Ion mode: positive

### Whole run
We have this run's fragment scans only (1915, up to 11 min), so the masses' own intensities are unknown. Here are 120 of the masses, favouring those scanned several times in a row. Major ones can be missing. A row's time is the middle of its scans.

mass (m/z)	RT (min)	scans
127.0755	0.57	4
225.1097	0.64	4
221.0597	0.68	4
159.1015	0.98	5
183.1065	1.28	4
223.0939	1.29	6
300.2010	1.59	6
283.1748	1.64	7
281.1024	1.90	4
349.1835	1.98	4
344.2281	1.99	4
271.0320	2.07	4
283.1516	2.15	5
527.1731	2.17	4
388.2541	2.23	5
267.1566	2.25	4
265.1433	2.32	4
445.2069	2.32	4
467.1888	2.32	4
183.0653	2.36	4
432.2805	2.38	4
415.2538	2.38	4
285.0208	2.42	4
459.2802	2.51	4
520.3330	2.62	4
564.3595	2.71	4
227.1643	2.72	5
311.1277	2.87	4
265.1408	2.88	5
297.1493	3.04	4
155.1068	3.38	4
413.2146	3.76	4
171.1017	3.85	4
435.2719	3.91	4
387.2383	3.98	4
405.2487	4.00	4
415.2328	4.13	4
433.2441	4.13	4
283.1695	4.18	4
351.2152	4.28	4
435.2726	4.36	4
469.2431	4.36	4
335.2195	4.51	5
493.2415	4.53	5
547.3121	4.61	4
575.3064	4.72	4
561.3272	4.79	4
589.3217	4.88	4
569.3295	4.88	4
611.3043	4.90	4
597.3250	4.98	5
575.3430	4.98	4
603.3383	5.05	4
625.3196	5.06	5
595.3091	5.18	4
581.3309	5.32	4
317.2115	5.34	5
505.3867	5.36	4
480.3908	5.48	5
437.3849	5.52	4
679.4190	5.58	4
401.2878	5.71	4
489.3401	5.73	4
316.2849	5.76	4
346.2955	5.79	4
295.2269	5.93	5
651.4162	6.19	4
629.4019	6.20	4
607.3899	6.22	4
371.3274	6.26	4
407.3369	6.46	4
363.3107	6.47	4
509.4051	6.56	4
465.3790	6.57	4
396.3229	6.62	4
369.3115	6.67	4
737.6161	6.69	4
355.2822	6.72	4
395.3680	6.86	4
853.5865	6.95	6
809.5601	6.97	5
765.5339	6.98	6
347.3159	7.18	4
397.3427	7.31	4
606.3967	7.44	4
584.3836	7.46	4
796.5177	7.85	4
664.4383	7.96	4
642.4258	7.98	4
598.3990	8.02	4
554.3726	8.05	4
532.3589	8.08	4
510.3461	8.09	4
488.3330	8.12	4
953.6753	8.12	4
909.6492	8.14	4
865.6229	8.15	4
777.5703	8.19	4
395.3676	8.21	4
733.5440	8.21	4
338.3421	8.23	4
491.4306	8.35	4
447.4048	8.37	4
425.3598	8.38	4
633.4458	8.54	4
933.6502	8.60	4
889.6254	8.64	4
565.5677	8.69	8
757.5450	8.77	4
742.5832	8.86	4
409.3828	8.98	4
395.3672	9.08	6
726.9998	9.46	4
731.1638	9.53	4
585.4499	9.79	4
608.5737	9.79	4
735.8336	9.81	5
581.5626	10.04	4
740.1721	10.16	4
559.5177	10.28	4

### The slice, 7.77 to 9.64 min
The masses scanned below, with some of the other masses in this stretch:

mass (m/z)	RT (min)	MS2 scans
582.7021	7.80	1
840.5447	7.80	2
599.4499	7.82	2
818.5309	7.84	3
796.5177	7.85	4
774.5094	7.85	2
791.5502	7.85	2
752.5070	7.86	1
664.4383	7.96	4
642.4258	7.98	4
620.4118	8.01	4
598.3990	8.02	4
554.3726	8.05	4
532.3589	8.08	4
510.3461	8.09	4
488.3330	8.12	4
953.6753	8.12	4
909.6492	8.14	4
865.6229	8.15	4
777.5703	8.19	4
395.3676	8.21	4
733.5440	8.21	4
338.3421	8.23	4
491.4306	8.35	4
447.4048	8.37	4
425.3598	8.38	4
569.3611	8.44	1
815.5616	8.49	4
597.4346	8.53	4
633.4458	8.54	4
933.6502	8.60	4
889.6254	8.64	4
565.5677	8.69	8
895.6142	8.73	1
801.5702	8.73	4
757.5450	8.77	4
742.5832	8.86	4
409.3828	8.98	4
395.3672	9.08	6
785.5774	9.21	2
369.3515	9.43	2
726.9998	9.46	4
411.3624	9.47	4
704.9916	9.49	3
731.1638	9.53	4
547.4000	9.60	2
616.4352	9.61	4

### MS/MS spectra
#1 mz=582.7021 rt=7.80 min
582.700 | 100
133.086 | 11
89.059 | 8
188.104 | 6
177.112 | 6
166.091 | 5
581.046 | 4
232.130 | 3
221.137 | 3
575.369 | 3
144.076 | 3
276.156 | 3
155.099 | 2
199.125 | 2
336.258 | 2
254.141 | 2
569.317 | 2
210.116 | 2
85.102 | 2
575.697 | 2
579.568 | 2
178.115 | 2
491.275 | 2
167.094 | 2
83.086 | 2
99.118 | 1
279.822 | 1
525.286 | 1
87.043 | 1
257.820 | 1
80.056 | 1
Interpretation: Low-mass fragments fit 133.086 C6H13O3+, 89.059 C4H9O2+, 87.043 C4H7O2+, 85.102 C6H13+. No formula scored well. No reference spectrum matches.

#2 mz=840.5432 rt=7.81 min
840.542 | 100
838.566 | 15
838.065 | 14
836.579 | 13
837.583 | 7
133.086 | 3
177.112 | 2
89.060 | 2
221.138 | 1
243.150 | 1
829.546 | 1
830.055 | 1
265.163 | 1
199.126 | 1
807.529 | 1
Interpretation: Low-mass fragments fit 133.086 C6H13O3+, 89.060 C4H9O2+. No formula scored well. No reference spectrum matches.

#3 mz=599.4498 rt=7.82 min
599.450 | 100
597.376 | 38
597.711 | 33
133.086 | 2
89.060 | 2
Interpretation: Low-mass fragments fit 133.086 C6H13O3+, 89.060 C4H9O2+. No formula scored well. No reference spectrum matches.

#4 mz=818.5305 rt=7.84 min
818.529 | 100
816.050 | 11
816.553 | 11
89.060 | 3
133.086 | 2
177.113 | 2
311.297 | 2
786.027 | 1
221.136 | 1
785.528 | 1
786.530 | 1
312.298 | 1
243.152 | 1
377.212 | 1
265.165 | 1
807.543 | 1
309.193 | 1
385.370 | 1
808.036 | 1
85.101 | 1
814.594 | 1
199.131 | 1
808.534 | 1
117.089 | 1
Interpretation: Best ion formula, uncertain: C46H77NO9P+. A better scan would help confirm this.

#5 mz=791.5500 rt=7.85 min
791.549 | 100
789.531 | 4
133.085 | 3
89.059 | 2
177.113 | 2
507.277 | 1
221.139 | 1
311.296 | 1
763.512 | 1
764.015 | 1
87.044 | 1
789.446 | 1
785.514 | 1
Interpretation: Best ion formula, uncertain: C40H80NaO13+. Confidence 0.58.
Assigned peaks: 791.549 = C40H80NaO13+ precursor; 507.277 = C22H44NaO11+; 177.113 = C8H17O4+; 133.085 = C6H13O3+; 89.059 = C4H9O2+; 87.044 = C4H7O2+

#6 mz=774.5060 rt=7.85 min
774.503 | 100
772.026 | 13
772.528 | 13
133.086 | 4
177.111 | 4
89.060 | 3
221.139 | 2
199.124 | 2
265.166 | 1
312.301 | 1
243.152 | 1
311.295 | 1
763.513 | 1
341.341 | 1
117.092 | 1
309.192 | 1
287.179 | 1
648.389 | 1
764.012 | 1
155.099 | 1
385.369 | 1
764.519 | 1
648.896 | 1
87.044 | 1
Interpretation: Low-mass fragments fit 133.086 C6H13O3+, 89.060 C4H9O2+. No formula scored well. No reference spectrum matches.

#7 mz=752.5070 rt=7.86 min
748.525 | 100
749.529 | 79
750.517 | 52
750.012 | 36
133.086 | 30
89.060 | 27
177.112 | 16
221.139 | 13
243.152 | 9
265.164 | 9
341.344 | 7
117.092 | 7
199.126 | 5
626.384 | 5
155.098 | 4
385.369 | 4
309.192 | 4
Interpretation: Low-mass fragments fit 133.086 C6H13O3+, 117.092 C6H13O2+, 89.060 C4H9O2+. No formula scored well. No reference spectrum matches.

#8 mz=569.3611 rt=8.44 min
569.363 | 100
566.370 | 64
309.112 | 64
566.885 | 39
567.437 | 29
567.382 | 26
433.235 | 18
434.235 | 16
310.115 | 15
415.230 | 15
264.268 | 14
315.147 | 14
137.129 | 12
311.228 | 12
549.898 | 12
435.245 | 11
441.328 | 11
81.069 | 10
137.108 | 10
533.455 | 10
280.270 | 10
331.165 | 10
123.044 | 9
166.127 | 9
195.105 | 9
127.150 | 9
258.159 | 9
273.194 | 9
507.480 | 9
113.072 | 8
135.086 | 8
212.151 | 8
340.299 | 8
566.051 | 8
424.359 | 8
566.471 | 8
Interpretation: Low-mass fragments fit 137.108 C8H13N2+, 81.069 C6H9+. No formula scored well. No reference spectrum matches.

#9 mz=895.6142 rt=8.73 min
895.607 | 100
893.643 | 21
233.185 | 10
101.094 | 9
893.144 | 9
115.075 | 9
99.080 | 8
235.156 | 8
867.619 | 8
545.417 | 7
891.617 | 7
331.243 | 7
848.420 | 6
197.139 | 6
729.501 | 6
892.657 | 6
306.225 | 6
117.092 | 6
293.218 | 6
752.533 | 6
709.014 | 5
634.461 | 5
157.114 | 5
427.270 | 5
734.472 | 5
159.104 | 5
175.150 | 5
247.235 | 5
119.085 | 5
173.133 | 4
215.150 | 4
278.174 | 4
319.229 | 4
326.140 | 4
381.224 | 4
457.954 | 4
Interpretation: Neutral losses: CO to 867.619. Low-mass fragments fit 173.133 C13H17+, 119.085 C9H11+, 115.075 C6H11O2+. No formula scored well. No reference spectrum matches.

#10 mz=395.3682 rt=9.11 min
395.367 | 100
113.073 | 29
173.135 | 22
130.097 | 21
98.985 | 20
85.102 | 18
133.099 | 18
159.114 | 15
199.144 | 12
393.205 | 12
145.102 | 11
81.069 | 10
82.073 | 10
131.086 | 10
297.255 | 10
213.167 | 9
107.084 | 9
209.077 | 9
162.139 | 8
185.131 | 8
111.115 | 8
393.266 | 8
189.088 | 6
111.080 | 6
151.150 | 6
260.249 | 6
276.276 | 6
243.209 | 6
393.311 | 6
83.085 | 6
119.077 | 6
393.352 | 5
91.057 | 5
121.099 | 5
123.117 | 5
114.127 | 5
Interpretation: Ion formula C29H47+; adduct and structure open. A better scan would help confirm this.

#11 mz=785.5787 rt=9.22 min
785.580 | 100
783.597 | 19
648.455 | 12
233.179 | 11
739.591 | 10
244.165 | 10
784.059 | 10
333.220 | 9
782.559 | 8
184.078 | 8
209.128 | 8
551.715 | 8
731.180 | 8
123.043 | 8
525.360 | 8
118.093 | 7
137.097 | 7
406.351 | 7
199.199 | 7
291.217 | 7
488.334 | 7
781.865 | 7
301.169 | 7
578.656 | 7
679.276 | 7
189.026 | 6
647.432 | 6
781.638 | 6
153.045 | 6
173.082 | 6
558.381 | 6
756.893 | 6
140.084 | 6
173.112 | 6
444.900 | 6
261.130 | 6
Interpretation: Best ion formula, uncertain: C43H82N2O8P+.

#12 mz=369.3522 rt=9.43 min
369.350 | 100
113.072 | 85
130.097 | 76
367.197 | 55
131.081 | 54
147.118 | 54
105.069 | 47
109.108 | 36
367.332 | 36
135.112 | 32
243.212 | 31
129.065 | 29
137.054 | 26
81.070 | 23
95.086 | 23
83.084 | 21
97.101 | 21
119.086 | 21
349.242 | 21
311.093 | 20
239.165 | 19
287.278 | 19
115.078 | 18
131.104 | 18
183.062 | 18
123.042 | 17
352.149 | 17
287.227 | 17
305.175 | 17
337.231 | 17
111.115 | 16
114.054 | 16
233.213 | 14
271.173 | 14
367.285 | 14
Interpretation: Ion formula C27H45+; adduct and structure open. A better scan would help confirm this.

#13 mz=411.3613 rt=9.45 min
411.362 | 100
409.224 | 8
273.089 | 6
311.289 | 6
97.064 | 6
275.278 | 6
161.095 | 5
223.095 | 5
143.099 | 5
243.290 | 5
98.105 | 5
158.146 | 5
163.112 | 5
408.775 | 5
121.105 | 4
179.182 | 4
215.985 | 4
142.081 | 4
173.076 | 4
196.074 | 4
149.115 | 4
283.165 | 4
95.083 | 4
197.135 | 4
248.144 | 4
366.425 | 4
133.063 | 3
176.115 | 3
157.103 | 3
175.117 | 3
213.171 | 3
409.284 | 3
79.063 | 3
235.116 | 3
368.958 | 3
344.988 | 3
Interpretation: Best ion formula, uncertain: C29H47O+. A better scan would help confirm this.

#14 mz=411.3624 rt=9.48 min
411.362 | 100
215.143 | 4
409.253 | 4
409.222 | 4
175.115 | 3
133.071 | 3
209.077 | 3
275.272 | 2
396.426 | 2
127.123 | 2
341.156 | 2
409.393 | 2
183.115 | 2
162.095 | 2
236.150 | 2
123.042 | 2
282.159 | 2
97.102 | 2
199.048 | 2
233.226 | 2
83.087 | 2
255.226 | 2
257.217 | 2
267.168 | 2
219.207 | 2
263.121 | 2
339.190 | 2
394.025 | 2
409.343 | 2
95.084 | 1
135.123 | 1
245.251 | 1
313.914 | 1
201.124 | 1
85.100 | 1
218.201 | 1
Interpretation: Best ion formula, uncertain: C29H47O+.

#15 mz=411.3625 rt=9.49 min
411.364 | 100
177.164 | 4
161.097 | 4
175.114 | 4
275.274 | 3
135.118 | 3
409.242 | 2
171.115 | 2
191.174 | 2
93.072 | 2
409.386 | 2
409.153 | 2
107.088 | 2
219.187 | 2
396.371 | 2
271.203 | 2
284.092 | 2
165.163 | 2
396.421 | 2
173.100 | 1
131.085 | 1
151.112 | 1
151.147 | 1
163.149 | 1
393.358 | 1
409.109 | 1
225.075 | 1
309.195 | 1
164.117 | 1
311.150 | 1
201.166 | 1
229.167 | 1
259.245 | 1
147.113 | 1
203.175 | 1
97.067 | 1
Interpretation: Low-mass fragments fit 165.163 C12H21+, 151.147 C11H19+, 151.112 C10H15O+, 131.085 C10H11+. No formula scored well. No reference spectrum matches.

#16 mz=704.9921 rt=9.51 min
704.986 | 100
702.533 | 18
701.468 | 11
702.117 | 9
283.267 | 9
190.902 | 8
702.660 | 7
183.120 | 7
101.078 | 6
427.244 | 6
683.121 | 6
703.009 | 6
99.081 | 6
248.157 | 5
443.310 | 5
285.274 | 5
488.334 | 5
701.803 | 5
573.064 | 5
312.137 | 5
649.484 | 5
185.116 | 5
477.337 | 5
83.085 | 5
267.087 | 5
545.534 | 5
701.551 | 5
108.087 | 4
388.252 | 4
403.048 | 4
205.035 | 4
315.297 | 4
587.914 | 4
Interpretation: Low-mass fragments fit 99.081 C6H11O+, 83.085 C6H11+. No formula scored well. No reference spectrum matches.

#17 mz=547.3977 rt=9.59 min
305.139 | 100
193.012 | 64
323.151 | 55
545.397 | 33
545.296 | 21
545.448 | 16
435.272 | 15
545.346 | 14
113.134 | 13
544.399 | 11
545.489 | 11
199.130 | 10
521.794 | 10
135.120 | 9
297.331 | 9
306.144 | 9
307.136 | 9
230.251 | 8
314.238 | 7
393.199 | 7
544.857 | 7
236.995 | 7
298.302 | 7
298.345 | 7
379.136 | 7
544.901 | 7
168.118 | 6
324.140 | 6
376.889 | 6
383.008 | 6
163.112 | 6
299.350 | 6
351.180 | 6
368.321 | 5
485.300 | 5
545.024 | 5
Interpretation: Ion C33H55O6+, likely [M+H]+ of C33H54O6; structure open.

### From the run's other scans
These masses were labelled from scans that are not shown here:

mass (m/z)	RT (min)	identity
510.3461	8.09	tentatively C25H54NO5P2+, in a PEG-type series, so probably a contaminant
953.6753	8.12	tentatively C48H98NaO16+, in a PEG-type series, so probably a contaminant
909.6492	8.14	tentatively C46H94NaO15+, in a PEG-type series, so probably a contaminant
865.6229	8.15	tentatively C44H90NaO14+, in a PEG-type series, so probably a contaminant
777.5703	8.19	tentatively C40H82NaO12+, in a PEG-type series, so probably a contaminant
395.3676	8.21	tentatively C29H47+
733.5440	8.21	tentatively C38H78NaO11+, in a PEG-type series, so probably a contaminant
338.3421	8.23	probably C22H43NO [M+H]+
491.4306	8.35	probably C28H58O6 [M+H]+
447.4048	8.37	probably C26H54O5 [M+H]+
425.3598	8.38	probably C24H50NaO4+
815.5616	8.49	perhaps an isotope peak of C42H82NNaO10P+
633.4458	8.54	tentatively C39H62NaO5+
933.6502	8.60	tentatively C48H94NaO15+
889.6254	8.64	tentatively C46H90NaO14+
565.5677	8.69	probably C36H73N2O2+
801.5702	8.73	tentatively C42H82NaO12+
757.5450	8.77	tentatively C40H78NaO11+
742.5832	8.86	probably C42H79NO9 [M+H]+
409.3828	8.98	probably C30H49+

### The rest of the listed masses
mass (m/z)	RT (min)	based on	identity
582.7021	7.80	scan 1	unlabelled
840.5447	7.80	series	likely an ethoxylated polymer, one of a series with steps of C2H4O
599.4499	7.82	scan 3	unlabelled
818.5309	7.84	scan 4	tentatively C46H77NO9P+, in a PEG-type series, so probably a contaminant
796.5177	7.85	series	likely an ethoxylated polymer, one of a series with steps of C2H4O
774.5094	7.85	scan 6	unlabelled
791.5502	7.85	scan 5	tentatively C40H80NaO13+
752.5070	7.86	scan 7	unlabelled
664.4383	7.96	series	likely an ethoxylated polymer, one of a series with steps of C2H4O
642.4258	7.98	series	likely an ethoxylated polymer, one of a series with steps of C2H4O
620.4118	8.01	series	likely an ethoxylated polymer, one of a series with steps of C2H4O
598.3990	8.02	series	likely an ethoxylated polymer, one of a series with steps of C2H4O
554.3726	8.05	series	likely an ethoxylated polymer, one of a series with steps of C2H4O
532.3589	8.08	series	likely an ethoxylated polymer, one of a series with steps of C2H4O
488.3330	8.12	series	likely an ethoxylated polymer, one of a series with steps of C2H4O
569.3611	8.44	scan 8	unlabelled
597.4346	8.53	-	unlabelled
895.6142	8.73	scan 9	unlabelled
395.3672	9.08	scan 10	probably C29H47+
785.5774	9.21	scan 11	tentatively C43H82N2O8P+
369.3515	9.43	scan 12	probably C27H45+
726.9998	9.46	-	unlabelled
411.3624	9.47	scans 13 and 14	tentatively C29H47O+
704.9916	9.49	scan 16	unlabelled
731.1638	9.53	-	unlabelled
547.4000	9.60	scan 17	probably C33H54O6 [M+H]+
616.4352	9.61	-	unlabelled